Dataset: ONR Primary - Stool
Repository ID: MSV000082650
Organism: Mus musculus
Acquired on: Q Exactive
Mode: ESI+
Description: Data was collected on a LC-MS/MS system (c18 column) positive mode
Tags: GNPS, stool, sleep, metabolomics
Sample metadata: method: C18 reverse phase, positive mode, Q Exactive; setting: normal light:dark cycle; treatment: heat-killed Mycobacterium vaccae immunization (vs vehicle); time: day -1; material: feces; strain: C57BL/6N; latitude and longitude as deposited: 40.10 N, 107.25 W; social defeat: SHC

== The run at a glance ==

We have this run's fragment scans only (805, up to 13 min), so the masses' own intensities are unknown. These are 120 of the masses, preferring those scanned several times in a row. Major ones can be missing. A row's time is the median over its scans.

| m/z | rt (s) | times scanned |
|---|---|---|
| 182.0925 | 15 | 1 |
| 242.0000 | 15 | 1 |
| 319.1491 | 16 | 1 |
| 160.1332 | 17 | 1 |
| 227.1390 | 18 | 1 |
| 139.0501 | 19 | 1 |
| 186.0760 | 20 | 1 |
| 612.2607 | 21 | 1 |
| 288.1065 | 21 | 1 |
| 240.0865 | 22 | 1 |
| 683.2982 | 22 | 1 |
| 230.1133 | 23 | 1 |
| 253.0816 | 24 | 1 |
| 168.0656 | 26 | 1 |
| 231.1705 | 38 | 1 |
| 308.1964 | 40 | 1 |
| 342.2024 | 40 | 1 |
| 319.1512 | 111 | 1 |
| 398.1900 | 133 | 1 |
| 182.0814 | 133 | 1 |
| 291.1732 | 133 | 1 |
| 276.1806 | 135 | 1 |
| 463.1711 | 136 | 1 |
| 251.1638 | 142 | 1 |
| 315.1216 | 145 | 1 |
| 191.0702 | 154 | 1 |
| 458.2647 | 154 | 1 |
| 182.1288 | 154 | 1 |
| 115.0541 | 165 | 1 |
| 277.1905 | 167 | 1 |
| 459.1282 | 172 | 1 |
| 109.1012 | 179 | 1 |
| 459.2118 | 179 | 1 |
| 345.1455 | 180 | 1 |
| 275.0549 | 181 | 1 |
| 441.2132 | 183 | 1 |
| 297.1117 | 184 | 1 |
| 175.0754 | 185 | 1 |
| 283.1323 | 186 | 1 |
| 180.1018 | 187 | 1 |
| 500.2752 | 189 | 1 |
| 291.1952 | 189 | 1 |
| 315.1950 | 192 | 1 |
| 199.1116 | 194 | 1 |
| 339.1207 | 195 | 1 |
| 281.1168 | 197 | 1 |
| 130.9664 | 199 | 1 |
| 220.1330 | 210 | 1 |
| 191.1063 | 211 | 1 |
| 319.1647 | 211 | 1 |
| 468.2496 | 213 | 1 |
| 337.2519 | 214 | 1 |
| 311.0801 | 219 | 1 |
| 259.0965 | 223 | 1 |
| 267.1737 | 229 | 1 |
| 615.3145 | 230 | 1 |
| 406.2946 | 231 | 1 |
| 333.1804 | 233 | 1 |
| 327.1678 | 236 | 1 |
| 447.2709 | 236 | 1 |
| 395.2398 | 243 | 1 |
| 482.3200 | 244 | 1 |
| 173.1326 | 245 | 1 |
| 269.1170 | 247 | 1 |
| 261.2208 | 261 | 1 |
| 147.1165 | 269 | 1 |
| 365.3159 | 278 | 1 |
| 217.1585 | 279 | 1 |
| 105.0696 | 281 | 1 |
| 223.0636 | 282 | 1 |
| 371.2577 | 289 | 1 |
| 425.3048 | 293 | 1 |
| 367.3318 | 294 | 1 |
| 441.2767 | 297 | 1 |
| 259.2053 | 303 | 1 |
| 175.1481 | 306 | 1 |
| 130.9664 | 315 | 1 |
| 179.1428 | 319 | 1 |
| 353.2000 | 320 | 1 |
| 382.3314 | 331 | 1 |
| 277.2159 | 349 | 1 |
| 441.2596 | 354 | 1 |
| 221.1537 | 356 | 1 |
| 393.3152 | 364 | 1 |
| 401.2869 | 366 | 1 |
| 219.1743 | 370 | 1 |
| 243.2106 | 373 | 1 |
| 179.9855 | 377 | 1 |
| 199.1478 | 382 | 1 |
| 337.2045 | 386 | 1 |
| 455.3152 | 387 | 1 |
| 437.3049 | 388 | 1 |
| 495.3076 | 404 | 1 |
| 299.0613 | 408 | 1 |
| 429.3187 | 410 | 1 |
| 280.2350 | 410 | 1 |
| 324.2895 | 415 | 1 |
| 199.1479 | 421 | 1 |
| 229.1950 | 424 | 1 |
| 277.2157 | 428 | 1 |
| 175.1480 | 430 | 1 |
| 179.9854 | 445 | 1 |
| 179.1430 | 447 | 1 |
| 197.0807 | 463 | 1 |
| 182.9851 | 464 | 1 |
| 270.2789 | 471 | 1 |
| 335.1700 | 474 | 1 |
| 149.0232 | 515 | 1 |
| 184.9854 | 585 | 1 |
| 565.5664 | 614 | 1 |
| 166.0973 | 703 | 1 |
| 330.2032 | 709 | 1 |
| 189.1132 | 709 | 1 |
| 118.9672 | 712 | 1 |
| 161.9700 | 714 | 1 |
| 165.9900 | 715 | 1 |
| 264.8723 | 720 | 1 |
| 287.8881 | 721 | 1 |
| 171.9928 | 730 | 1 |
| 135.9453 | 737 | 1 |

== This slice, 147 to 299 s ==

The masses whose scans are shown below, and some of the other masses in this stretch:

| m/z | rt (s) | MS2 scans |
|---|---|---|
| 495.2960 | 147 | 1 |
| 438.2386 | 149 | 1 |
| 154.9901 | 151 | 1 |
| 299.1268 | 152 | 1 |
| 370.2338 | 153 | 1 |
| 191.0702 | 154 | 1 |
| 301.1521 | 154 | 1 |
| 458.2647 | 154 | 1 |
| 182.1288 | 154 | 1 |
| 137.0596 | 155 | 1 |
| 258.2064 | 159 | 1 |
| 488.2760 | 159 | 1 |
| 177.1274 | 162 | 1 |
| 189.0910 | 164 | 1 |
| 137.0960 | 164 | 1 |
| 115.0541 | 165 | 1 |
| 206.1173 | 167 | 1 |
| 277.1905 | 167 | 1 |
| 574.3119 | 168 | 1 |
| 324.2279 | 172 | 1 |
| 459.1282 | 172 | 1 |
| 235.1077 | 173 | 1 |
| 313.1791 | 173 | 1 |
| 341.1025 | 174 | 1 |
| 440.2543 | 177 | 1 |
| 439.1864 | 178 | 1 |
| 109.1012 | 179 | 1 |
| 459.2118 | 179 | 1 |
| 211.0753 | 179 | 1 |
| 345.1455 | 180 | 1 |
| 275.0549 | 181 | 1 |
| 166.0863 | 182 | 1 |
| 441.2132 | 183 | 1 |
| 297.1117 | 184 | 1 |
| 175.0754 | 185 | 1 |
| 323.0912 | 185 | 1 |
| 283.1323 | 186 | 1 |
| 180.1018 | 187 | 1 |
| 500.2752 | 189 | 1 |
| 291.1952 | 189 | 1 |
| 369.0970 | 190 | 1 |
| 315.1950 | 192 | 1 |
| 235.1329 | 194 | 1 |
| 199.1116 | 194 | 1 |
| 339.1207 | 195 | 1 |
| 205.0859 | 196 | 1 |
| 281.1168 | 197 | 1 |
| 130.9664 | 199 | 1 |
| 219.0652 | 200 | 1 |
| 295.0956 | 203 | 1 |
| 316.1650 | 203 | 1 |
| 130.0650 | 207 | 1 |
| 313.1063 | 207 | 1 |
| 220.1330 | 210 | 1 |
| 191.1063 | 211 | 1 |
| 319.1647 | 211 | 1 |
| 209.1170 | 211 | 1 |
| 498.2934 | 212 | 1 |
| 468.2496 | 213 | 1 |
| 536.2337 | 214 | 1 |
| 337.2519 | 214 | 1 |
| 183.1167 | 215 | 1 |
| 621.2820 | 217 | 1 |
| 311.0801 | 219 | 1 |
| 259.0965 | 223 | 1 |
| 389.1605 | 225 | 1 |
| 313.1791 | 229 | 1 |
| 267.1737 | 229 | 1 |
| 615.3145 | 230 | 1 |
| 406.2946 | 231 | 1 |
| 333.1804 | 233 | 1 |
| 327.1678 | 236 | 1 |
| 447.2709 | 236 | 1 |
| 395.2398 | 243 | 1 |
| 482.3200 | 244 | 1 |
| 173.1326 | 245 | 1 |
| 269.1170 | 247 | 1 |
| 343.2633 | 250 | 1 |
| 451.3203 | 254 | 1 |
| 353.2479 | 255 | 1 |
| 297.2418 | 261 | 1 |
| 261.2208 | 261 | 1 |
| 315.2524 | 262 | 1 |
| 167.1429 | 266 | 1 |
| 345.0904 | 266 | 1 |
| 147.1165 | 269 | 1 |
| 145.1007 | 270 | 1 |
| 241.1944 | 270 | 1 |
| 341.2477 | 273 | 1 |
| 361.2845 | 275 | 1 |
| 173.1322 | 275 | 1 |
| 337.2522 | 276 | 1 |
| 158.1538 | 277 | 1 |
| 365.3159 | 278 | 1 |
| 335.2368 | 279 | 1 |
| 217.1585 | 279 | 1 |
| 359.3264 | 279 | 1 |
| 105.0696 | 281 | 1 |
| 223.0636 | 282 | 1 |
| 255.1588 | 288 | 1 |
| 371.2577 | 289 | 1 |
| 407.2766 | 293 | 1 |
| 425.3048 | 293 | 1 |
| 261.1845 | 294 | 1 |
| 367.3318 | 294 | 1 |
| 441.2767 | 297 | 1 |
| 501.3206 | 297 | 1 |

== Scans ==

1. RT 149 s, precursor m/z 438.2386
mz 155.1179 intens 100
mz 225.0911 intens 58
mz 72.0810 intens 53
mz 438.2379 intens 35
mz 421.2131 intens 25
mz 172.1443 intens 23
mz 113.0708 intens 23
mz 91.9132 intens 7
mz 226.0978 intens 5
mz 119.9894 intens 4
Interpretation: Likely Lunarine, O=C1CCC23C=CC(=O)NCCCCNCCCNC(=O)C=Cc4ccc(c2c4)OC3C1 (C25H31N3O4, [M+H]+).
Chance of each structure for C25H31N3O4 [M+H]+: Lunarine, O=C1CCC23C=CC(=O)NCCCCNCCCNC(=O)C=Cc4ccc(c2c4)OC3C1 0.72; O=C1CCC23C=CC(=O)NCCCNCCCCNC(=O)C=Cc4ccc(c2c4)OC3C1 0.04; other 0.24
Assigned peaks: 438.2379 C25H32N3O4+ (precursor); 421.2131 C25H29N2O4+; 226.0978 C13H12N3O+; 225.0911 C15H13O2+; 172.1443 C8H18N3O+; 155.1179 C8H15N2O+; 113.0708 C5H9N2O+; 72.0810 C4H10N+

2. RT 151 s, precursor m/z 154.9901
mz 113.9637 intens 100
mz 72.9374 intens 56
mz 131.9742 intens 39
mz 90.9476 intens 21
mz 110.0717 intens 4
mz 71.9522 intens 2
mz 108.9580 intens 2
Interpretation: Reads as inorganic or metal-containing ion.

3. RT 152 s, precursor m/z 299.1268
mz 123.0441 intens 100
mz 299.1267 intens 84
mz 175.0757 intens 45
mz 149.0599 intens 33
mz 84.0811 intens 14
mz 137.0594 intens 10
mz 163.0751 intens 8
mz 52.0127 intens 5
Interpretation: Small ions: 123.0441 C7H7O2+, 84.0811 C5H10N+. Ranked ion formulas (unconfirmed): C13H20ClN4O2+, score 0.14. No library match.

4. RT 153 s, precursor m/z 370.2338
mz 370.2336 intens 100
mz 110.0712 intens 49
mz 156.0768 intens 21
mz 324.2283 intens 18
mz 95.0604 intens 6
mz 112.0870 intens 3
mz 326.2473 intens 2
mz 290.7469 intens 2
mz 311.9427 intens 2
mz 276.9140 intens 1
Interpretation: Best ion formula, uncertain: C18H32N3O5+. Class: Carboxylic acids and derivatives.
Assigned peaks: 370.2336 C18H32N3O5+ (precursor); 324.2283 C17H30N3O3+; 156.0768 C6H10N3O2+; 112.0870 C5H10N3+; 110.0712 C5H8N3+; 95.0604 C5H7N2+

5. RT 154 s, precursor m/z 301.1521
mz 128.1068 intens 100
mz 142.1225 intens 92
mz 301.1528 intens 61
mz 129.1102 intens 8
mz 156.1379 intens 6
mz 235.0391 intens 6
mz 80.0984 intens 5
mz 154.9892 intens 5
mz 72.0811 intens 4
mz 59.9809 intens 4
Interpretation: Best ion formula, uncertain: C15H22N2NaO3+. A better scan would help confirm this.
Chance of each structure for C15H22N2O3 [M+Na]+: H-Leu-Phe-OH, CC(C)CC(N)C(=O)NC(Cc1ccccc1)C(=O)O 0.04; H-Ile-Phe, CCC(C)C(N)C(=O)NC(Cc1ccccc1)C(=O)O 0.04; Phenylalanylisoleucine, CCC(C)C(NC(=O)C(N)Cc1ccccc1)C(=O)O 0.04; other 0.88
Assigned peaks: 301.1528 C15H22N2NaO3+ (precursor); 156.1379 C9H18NO+; 142.1225 C8H16NO+; 128.1068 C7H14NO+; 72.0811 C4H10N+

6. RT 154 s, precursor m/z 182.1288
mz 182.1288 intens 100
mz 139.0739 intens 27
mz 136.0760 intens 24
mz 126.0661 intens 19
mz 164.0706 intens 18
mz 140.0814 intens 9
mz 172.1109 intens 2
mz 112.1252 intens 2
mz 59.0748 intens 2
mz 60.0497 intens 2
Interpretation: Ion C9H16N3O+, likely [M+H]+ of C9H15N3O; structure open.
Assigned peaks: 182.1288 C9H16N3O+ (precursor); 140.0814 C6H10N3O+; 139.0739 C6H9N3O+•; 136.0760 C8H10NO+; 126.0661 C5H8N3O+

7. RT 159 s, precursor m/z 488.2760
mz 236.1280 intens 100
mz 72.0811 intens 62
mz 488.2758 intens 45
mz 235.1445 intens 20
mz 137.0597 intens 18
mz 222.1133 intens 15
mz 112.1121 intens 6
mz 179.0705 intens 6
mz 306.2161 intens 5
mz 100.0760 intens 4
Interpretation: Best ion formula, uncertain: C26H38N3O6+. A better scan would help confirm this.
Assigned peaks: 488.2758 C26H38N3O6+ (precursor); 236.1280 C13H18NO3+; 235.1445 C13H19N2O2+; 222.1133 C12H16NO3+; 179.0705 C10H11O3+; 137.0597 C8H9O2+; 112.1121 C7H14N+; 72.0811 C4H10N+

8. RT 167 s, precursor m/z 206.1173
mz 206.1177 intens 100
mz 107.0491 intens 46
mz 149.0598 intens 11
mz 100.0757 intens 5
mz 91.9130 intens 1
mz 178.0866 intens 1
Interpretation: Ion C12H16NO2+, likely [M+H]+ of C12H15NO2; structure open.
Chance of each structure: N-cyclopropyl-3-(4-hydroxyphenyl)propanamide, O=C(CCc1ccc(O)cc1)NC1CC1 as [M+H]+ 0.25; O=C(CCc1ccc(O)cc1)NCCCO as [M+H-H2O]+ (in silico) 0.03; other 0.72
Assigned peaks: 206.1177 C12H16NO2+ (precursor); 149.0598 C9H9O2+; 107.0491 C7H7O+; 100.0757 C5H10NO+

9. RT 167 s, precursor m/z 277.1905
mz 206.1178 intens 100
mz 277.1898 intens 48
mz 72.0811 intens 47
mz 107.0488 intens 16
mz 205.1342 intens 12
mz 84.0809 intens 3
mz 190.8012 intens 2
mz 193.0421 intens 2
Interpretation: Best ion formula, uncertain: C16H25N2O2+.
Chance of each structure for C16H24N2O2 [M+H]+: O=C(CCc1ccc(O)cc1)NCCCN1CCCC1 (in silico) 0.14; other 0.86
Assigned peaks: 277.1898 C16H25N2O2+ (precursor); 206.1178 C12H16NO2+; 205.1342 C12H17N2O+; 107.0488 C7H7O+; 72.0811 C4H10N+

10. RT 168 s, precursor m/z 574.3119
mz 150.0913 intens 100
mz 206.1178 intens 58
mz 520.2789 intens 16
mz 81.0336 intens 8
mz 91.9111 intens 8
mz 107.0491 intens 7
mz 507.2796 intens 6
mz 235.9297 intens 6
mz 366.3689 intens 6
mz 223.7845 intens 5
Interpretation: Small ions: 150.0913 C9H12NO+, 107.0491 C7H7O+, 81.0336 C5H5O+. Ranked ion formulas (unconfirmed): C30H44N3O8+, score 0.23. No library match.

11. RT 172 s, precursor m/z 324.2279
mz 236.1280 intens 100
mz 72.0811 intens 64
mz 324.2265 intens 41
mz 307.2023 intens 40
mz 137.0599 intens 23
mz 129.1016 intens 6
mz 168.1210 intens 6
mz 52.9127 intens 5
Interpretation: Ion C17H30N3O3+, likely [M+H]+ of C17H29N3O3; structure open.
Chance of each structure for C17H29N3O3 [M+H]+: COc1cc(CCC(=O)NCCCNCCCCN)ccc1O (in silico) 0.19; COc1cc(CCC(=O)NCCCCNCCCN)ccc1O (in silico) 0.03; other 0.78
Assigned peaks: 324.2265 C17H30N3O3+ (precursor); 307.2023 C17H27N2O3+; 236.1280 C13H18NO3+; 137.0599 C8H9O2+; 129.1016 C6H13N2O+; 72.0811 C4H10N+

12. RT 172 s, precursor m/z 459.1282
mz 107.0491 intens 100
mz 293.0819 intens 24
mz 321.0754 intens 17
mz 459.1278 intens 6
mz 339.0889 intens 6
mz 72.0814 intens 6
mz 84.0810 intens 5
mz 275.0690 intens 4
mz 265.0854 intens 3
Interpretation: Small ions: 107.0491 C7H7O+, 72.0814 C4H10N+. No formula scored well. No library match.

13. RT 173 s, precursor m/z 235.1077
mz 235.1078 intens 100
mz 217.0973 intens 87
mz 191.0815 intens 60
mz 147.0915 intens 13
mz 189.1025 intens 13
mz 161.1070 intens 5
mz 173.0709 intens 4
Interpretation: Tentatively 4-(2-hydroxyethyl)-6,7-dimethyl-1H-quinoxaline-2,3-dione, Cc1cc2[nH]c(=O)c(=O)n(CCO)c2cc1C (C12H14N2O3, [M+H]+).
Chance of each structure for C12H14N2O3 [M+H]+: 4-(2-hydroxyethyl)-6,7-dimethyl-1H-quinoxaline-2,3-dione, Cc1cc2[nH]c(=O)c(=O)n(CCO)c2cc1C 0.56; other 0.44
Assigned peaks: 235.1078 C12H15N2O3+ (precursor); 217.0973 C12H13N2O2+; 191.0815 C10H11N2O2+; 189.1025 C11H13N2O+; 173.0709 C10H9N2O+; 161.1070 C10H13N2+; 147.0915 C9H11N2+

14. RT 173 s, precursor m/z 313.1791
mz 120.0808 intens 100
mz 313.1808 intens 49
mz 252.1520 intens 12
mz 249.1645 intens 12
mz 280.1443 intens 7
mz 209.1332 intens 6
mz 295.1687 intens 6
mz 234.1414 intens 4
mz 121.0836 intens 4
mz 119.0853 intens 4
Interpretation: Precursor loses CH2O2 + H2O to 249.1645. Small ions: 120.0808 C8H10N+. No formula scored well. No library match.

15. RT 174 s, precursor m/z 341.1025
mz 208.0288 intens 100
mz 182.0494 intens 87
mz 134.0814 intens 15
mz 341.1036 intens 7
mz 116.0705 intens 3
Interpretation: Best ion formula, uncertain: C19H17O6+. A better scan would help confirm this. Some main peaks are unassigned, so the spectrum may be mixed.

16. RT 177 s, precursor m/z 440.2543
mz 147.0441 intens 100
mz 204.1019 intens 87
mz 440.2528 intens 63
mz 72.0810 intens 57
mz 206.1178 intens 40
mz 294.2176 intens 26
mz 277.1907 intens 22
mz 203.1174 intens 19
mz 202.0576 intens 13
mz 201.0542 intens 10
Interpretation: Ion C25H34N3O4+, likely [M+H]+ of C25H33N3O4; structure open.
Chance of each structure for C25H33N3O4 [M+H]+: O=C(C=Cc1ccc(O)cc1)NCCCNCCCCNC(=O)CCc1ccc(O)cc1 (in silico) 0.09; NCCCCN(CCCNC(=O)C=Cc1ccc(O)cc1)C(=O)CCc1ccc(O)cc1 (in silico) 0.03; other 0.88
Assigned peaks: 440.2528 C25H34N3O4+ (precursor); 294.2176 C16H28N3O2+; 277.1907 C16H25N2O2+; 206.1178 C12H16NO2+; 204.1019 C12H14NO2+; 203.1174 C12H15N2O+; 201.0542 C12H9O3+; 147.0441 C9H7O2+; 72.0810 C4H10N+

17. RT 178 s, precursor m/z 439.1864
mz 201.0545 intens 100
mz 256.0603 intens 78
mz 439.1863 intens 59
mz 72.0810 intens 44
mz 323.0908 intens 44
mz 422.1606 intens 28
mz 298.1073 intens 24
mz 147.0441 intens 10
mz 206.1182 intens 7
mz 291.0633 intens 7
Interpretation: Ion C24H27N2O6+, likely [M+H]+ of C24H26N2O6; structure open.
Assigned peaks: 439.1863 C24H27N2O6+ (precursor); 422.1606 C24H24NO6+; 323.0908 C19H15O5+; 298.1073 C17H16NO4+; 256.0603 C14H10NO4+; 206.1182 C12H16NO2+; 201.0545 C12H9O3+; 147.0441 C9H7O2+; 72.0810 C4H10N+

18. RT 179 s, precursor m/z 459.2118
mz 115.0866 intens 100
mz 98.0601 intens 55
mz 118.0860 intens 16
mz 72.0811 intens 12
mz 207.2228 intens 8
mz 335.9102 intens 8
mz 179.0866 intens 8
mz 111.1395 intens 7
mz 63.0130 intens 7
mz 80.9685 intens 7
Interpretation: Small ions: 118.0860 C5H12NO2+, 115.0866 C5H11N2O+, 98.0601 C5H8NO+, 72.0811 C4H10N+. No formula scored well. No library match.

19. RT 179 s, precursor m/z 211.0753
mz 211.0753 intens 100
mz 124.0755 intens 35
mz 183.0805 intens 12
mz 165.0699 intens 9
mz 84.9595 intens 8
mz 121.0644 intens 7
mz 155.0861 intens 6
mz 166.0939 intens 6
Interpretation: The ion is C14H11O2+.

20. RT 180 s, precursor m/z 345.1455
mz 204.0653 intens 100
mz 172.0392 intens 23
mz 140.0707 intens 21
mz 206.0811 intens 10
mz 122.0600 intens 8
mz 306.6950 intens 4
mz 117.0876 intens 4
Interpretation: Best ion formula, uncertain: C18H21N2O5+. May be an in-source fragment.
Assigned peaks: 206.0811 C11H12NO3+; 204.0653 C11H10NO3+; 172.0392 C10H6NO2+; 140.0707 C7H10NO2+; 122.0600 C7H8NO+

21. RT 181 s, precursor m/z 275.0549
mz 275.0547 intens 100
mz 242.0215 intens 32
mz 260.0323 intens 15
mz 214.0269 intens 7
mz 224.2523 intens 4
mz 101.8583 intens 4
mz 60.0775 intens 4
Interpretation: Ion C14H11O6+, likely [M+H]+ of C14H10O6; structure open.
Assigned peaks: 275.0547 C14H11O6+ (precursor); 260.0323 C13H8O6+•

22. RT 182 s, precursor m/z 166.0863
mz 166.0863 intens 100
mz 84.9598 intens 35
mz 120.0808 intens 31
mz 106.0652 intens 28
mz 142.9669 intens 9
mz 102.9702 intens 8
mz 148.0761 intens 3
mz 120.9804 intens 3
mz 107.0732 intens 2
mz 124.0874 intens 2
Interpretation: Ion C9H12NO2+, likely [M+H]+ of C9H11NO2; structure open.
Chance of each structure for C9H11NO2 [M+H]+: 3-(4-Aminophenyl)propionic acid, Nc1ccc(CCC(=O)O)cc1 0.42; 3-(3-aminophenyl)propanoic acid, Nc1cccc(CCC(=O)O)c1 0.03; other 0.55
Assigned peaks: 166.0863 C9H12NO2+ (precursor); 148.0761 C9H10NO+; 120.0808 C8H10N+; 106.0652 C7H8N+

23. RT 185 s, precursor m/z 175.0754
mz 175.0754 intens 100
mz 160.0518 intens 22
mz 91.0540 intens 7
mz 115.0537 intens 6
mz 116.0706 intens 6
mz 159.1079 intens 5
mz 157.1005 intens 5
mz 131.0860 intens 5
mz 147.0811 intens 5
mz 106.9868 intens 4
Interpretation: Best ion formula, uncertain: C11H11O2+.
Chance of each structure for C11H10O2 [M+H]+: 7-methoxy-2-methylidenechromene, C=C1C=Cc2ccc(OC)cc2O1 0.22; 4-methoxy-6-methylinden-1-one, COc1cc(C)cc2c1C=CC2=O 0.09; 6-ethenyl-4-methoxy-2-benzofuran, C=Cc1cc(OC)c2cocc2c1 0.08; 3-methylnaphthalene-2,7-diol, Cc1cc2ccc(O)cc2cc1O 0.04; other 0.57
Assigned peaks: 175.0754 C11H11O2+ (precursor); 160.0518 C10H8O2+•; 147.0811 C10H11O+; 131.0860 C10H11+; 115.0537 C9H7+; 91.0540 C7H7+

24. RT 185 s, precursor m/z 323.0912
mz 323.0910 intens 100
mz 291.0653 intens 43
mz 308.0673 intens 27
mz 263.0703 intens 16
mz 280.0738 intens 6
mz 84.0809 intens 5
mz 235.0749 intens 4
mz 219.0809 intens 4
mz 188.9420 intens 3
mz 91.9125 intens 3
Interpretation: The ion is best explained as C19H15O5+.
Assigned peaks: 323.0910 C19H15O5+ (precursor); 308.0673 C18H12O5+•; 291.0653 C18H11O4+; 280.0738 C17H12O4+•; 263.0703 C17H11O3+; 235.0749 C16H11O2+; 219.0809 C16H11O+

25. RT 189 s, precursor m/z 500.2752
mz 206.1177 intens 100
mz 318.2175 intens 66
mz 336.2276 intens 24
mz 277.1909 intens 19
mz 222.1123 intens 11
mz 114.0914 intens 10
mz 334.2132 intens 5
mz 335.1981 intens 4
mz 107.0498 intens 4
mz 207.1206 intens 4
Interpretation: Ion C27H38N3O6+, likely [M+H]+ of C27H37N3O6; structure open. Class: Phenols.
Chance of each structure for C27H37N3O6 [M+H]+: CC(=O)NCCCCN(CCCNC(=O)CCc1ccc(O)cc1)C(=O)CCc1ccc(O)c(O)c1 (in silico) 0.08; CC(=O)NCCCCN(CCCNC(=O)CCc1ccc(O)c(O)c1)C(=O)CCc1ccc(O)cc1 (in silico) 0.06; other 0.86
Assigned peaks: 336.2276 C18H30N3O3+; 335.1981 C18H27N2O4+; 334.2132 C18H28N3O3+; 318.2175 C18H28N3O2+; 277.1909 C16H25N2O2+; 222.1123 C12H16NO3+; 206.1177 C12H16NO2+; 114.0914 C6H12NO+

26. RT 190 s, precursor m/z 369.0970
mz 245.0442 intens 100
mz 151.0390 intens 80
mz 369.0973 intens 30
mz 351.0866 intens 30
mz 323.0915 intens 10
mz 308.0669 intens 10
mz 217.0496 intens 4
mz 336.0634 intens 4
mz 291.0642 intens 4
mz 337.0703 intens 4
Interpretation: The ion is C20H17O7+.
Assigned peaks: 369.0973 C20H17O7+ (precursor); 351.0866 C20H15O6+; 323.0915 C19H15O5+; 308.0669 C18H12O5+•; 291.0642 C18H11O4+; 245.0442 C13H9O5+; 217.0496 C12H9O4+; 151.0390 C8H7O3+

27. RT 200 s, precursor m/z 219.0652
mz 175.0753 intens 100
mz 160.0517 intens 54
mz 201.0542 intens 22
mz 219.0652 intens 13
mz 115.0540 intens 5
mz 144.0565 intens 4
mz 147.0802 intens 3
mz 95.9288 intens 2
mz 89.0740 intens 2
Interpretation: Ion C12H11O4+, likely [M+H]+ of C12H10O4; structure open. Class: Naphthalenes.
Chance of each structure for C12H10O4 [M+H]+: COc1cc(C(=O)O)cc2cccc(O)c12 0.09; 6-hydroxy-4-methoxynaphthalene-2-carboxylic acid, COc1cc(C(=O)O)cc2ccc(O)cc12 0.03; other 0.88
Assigned peaks: 219.0652 C12H11O4+ (precursor); 201.0542 C12H9O3+; 175.0753 C11H11O2+; 160.0517 C10H8O2+•; 115.0540 C9H7+

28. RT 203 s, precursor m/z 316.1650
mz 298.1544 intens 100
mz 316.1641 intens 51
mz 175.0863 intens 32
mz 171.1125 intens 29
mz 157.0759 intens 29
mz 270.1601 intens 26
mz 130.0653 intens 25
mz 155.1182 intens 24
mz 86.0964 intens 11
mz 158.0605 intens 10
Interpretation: [M+H]+ of C17H21N3O3; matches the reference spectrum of CC(C)CC1NC(=O)C2CC3(O)c4ccccc4NC3N2C1=O. Regioisomers cannot be ruled out by MS2. Compound class: Organoheterocyclic compounds > Indoles and derivatives.
Assigned peaks: 316.1641 C17H22N3O3+ (precursor); 298.1544 C17H20N3O2+; 270.1601 C16H20N3O+; 175.0863 C10H11N2O+; 171.1125 C8H15N2O2+; 158.0605 C10H8NO+; 157.0759 C10H9N2+; 155.1182 C8H15N2O+; 130.0653 C9H8N+; 86.0964 C5H12N+

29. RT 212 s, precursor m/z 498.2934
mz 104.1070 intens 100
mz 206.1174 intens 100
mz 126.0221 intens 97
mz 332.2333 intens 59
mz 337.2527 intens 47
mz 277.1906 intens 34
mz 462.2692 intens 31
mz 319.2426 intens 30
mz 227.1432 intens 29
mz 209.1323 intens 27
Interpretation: Small ions: 104.1070 C5H14NO+. No formula scored well. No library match.

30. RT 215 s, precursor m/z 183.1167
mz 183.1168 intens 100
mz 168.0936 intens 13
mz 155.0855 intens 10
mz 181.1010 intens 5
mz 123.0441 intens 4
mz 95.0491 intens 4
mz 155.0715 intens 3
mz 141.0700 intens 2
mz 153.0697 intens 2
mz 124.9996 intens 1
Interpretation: The ion is C14H15+.
Assigned peaks: 183.1168 C14H15+ (precursor); 168.0936 C13H12+•; 155.0855 C12H11+; 153.0697 C12H9+; 141.0700 C11H9+

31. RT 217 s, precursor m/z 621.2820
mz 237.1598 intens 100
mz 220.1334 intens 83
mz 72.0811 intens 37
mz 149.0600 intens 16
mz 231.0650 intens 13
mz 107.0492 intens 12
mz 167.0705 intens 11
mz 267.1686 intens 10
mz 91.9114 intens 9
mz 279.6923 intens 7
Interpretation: Small ions: 107.0492 C7H7O+, 72.0811 C4H10N+. Ranked ion formulas (unconfirmed): C22H45N4O16+, score 0.09. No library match.

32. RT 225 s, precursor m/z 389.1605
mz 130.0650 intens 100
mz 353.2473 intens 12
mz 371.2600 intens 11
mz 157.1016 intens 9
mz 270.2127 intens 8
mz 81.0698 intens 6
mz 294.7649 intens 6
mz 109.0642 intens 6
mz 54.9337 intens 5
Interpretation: Best ion formula, uncertain: C22H21N4O3+.
Chance of each structure for C22H20N4O3 [M+H]+: O=C(Cn1ccc2ccccc21)Nc1ccc2c(c1)C(=O)N1CCCC1C(=O)N2 0.14; other 0.86
Assigned peaks: 157.1016 C12H13+; 130.0650 C9H8N+; 109.0642 C7H9O+; 81.0698 C6H9+

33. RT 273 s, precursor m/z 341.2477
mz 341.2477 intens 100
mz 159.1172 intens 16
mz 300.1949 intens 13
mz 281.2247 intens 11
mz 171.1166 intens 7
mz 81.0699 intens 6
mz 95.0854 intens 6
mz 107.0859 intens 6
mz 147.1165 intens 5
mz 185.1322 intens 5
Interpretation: The ion is C23H33O2+. Class: Steroids and steroid derivatives.
Chance of each structure for C23H36O4 [M+H-2H2O]+: Nor-3k, 7a-COOH, CC(CC(=O)O)C1CCC2C3C(O)CC4CC(=O)CCC4(C)C3CCC12C 0.37; CC(CC(=O)O)C1CCC2C3C=CC4CC(O)CCC4(C)C3CC(O)C12C 0.04; other 0.59
Assigned peaks: 341.2477 C23H33O2+ (precursor); 185.1322 C14H17+; 171.1166 C13H15+; 159.1172 C12H15+; 147.1165 C11H15+; 107.0859 C8H11+; 95.0854 C7H11+; 81.0699 C6H9+

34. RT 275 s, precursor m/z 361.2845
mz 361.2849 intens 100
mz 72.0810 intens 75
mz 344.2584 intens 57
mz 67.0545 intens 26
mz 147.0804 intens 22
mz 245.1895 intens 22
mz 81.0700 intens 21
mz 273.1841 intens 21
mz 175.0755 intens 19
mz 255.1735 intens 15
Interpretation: The ion is C22H37N2O2+.
Assigned peaks: 361.2849 C22H37N2O2+ (precursor); 344.2584 C22H34NO2+; 273.1841 C18H25O2+; 245.1895 C17H25O+; 175.0755 C11H11O2+; 147.0804 C10H11O+; 81.0700 C6H9+; 72.0810 C4H10N+; 67.0545 C5H7+

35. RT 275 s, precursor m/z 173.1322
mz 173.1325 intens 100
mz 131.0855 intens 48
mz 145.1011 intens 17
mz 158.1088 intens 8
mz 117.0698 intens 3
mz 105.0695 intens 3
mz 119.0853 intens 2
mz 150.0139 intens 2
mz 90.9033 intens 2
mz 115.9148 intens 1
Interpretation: The ion is C13H17+.
Assigned peaks: 173.1325 C13H17+ (precursor); 158.1088 C12H14+•; 145.1011 C11H13+; 131.0855 C10H11+; 119.0853 C9H11+; 117.0698 C9H9+; 105.0695 C8H9+

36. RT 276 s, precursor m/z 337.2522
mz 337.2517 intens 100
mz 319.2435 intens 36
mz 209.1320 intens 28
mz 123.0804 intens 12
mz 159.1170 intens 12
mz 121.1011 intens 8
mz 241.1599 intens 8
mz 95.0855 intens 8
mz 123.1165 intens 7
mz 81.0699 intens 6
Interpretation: Best ion formula, uncertain: C24H33O+.
Assigned peaks: 337.2517 C24H33O+ (precursor); 319.2435 C24H31+; 209.1320 C16H17+; 159.1170 C12H15+; 123.1165 C9H15+; 123.0804 C8H11O+; 121.1011 C9H13+; 95.0855 C7H11+; 81.0699 C6H9+

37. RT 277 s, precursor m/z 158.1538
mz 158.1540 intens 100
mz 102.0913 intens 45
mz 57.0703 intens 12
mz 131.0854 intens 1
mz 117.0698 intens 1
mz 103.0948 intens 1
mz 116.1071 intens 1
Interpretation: Ion C9H20NO+, likely [M+H]+ of C9H19NO; structure open.
Assigned peaks: 158.1540 C9H20NO+ (precursor); 102.0913 C5H12NO+; 57.0703 C4H9+

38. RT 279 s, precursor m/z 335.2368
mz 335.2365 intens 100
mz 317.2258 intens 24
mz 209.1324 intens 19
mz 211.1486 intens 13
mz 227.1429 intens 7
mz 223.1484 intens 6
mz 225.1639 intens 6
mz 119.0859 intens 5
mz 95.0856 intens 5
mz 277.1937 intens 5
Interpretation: The ion is C24H31O+.
Assigned peaks: 335.2365 C24H31O+ (precursor); 317.2258 C24H29+; 227.1429 C16H19O+; 225.1639 C17H21+; 223.1484 C17H19+; 211.1486 C16H19+; 209.1324 C16H17+; 119.0859 C9H11+; 95.0856 C7H11+

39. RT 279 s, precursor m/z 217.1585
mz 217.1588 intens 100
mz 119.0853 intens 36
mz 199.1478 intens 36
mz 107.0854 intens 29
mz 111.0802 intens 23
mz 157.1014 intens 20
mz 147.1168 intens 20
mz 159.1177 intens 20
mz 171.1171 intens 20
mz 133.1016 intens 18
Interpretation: The ion is C15H21O+.
Assigned peaks: 217.1588 C15H21O+ (precursor); 199.1478 C15H19+; 171.1171 C13H15+; 159.1177 C12H15+; 157.1014 C12H13+; 147.1168 C11H15+; 133.1016 C10H13+; 119.0853 C9H11+; 111.0802 C7H11O+; 107.0854 C8H11+

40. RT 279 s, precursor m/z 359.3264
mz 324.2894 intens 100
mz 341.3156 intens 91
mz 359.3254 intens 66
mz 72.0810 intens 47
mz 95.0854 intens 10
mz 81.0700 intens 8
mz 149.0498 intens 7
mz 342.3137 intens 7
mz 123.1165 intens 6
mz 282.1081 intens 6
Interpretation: Ion C20H43N2O3+, likely [M+H]+ of C20H42N2O3; structure open.
Chance of each structure for C20H42N2O3 [M+H]+: NCCCCNC(=O)CCCCCCCCC(O)CCCCCCO (in silico) 0.09; NCCCCNC(=O)CCCCCCCC(O)CCCCCCCO (in silico) 0.07; other 0.84
Assigned peaks: 359.3254 C20H43N2O3+ (precursor); 341.3156 C20H41N2O2+; 324.2894 C20H38NO2+; 123.1165 C9H15+; 95.0854 C7H11+; 81.0700 C6H9+; 72.0810 C4H10N+

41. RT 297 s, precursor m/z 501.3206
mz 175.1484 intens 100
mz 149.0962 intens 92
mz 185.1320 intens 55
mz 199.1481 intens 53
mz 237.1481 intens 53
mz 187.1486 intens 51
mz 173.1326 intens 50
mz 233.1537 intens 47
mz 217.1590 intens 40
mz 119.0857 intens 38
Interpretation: The ion is C30H45O6+.
Assigned peaks: 237.1481 C14H21O3+; 233.1537 C15H21O2+; 217.1590 C15H21O+; 199.1481 C15H19+; 187.1486 C14H19+; 185.1320 C14H17+; 175.1484 C13H19+; 173.1326 C13H17+; 149.0962 C10H13O+; 119.0857 C9H11+

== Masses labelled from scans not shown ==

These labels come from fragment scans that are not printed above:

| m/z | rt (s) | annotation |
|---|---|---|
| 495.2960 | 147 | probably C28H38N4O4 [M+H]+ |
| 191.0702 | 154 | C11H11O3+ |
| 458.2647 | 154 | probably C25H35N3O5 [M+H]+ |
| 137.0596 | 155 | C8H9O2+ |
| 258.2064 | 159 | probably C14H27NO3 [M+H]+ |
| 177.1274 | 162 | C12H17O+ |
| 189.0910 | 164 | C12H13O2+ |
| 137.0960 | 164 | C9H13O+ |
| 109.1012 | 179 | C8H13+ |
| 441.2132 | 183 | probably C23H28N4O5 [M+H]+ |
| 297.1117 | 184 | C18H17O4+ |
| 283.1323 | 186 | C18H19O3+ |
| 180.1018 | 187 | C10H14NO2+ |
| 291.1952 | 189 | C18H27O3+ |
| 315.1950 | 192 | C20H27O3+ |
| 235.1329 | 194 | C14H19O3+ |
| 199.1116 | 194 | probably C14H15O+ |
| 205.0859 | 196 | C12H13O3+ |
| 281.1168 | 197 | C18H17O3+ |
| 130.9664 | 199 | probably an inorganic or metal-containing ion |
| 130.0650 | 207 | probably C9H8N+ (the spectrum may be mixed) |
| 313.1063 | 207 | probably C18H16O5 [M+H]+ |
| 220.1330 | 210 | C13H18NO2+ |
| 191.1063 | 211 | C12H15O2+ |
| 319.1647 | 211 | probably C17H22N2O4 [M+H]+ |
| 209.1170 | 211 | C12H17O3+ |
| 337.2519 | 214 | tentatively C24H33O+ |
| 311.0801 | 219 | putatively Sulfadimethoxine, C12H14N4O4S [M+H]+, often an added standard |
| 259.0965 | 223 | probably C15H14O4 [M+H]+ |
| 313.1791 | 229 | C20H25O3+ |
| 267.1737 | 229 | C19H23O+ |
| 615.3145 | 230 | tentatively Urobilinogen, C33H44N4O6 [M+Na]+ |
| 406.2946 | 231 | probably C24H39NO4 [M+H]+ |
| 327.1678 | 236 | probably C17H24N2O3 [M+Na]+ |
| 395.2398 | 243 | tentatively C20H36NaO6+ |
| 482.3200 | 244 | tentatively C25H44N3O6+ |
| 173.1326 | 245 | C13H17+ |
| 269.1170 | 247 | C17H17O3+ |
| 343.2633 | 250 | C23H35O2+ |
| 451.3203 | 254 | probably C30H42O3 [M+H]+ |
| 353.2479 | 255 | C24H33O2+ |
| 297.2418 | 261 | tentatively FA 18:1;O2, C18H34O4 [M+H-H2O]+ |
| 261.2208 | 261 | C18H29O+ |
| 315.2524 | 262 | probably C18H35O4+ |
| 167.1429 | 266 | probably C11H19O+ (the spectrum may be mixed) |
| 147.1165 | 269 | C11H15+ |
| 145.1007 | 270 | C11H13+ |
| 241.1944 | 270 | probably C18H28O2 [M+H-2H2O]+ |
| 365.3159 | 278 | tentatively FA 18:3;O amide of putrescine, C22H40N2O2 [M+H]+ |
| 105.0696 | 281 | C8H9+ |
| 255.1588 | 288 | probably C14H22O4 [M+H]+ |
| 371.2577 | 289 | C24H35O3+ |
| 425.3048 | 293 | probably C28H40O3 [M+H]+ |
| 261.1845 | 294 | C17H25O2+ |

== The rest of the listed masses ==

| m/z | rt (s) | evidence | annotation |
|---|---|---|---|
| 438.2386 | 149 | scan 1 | likely Lunarine, C25H31N3O4 [M+H]+ |
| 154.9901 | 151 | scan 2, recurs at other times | probably an inorganic or metal-containing ion (perhaps background, or a peak's tail) |
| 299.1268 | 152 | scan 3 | unlabelled |
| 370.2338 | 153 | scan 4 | tentatively C18H32N3O5+ |
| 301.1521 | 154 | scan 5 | tentatively C15H22N2NaO3+ |
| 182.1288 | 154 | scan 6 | probably C9H15N3O [M+H]+ |
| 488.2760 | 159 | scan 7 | tentatively C26H38N3O6+ |
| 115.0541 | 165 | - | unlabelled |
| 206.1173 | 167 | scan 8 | probably C12H15NO2 [M+H]+ |
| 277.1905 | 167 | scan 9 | tentatively C16H25N2O2+ |
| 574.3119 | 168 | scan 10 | unlabelled |
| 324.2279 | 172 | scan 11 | probably C17H29N3O3 [M+H]+ |
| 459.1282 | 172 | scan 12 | unlabelled |
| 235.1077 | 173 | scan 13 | tentatively 4-(2-hydroxyethyl)-6,7-dimethyl-1H-quinoxaline-2,3-dione, C12H14N2O3 [M+H]+ |
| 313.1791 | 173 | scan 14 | unlabelled |
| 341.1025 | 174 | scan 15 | tentatively C19H17O6+ (the spectrum may be mixed) |
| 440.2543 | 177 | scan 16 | probably C25H33N3O4 [M+H]+ |
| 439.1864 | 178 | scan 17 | probably C24H26N2O6 [M+H]+ |
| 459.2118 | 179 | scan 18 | unlabelled |
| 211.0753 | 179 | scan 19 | probably C14H11O2+ |
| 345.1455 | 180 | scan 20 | tentatively C18H21N2O5+ |
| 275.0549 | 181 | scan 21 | probably C14H10O6 [M+H]+ |
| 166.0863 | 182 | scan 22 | probably C9H11NO2 [M+H]+ |
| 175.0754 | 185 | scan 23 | tentatively C11H11O2+ |
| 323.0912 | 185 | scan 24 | C19H15O5+ |
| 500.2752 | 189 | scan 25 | probably C27H37N3O6 [M+H]+ |
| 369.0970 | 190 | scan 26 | C20H17O7+ |
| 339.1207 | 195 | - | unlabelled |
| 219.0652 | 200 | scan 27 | probably C12H10O4 [M+H]+ |
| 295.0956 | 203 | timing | probably [M+H-H2O]+ of the molecule that gives 313.1063 (C18H16O5) |
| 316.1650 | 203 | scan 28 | putatively CC(C)CC1NC(=O)C2CC3(O)c4ccccc4NC3N2C1=O or an isomer, C17H21N3O3 [M+H]+ |
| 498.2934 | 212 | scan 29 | unlabelled |
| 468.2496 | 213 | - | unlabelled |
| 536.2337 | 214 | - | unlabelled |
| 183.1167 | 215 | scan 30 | C14H15+ |
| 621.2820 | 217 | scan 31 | unlabelled |
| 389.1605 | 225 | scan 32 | tentatively C22H21N4O3+ |
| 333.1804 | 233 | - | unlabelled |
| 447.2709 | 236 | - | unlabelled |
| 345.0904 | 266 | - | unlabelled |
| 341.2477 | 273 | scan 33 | C23H33O2+ |
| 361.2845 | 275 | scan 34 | C22H37N2O2+ |
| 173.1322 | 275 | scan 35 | C13H17+ |
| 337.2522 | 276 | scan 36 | tentatively C24H33O+ |
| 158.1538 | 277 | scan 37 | probably C9H19NO [M+H]+ |
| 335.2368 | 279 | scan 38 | C24H31O+ |
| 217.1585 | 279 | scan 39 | C15H21O+ |
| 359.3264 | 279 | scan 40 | probably C20H42N2O3 [M+H]+ |
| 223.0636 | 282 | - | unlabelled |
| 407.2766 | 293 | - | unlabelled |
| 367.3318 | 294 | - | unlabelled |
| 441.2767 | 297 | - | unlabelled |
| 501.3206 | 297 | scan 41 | C30H45O6+ |

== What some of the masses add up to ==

- At 207 s, 2 masses probably come from one molecule, C18H16O5: 313.1063 [M+H]+ and 295.0956 [M+H-H2O]+.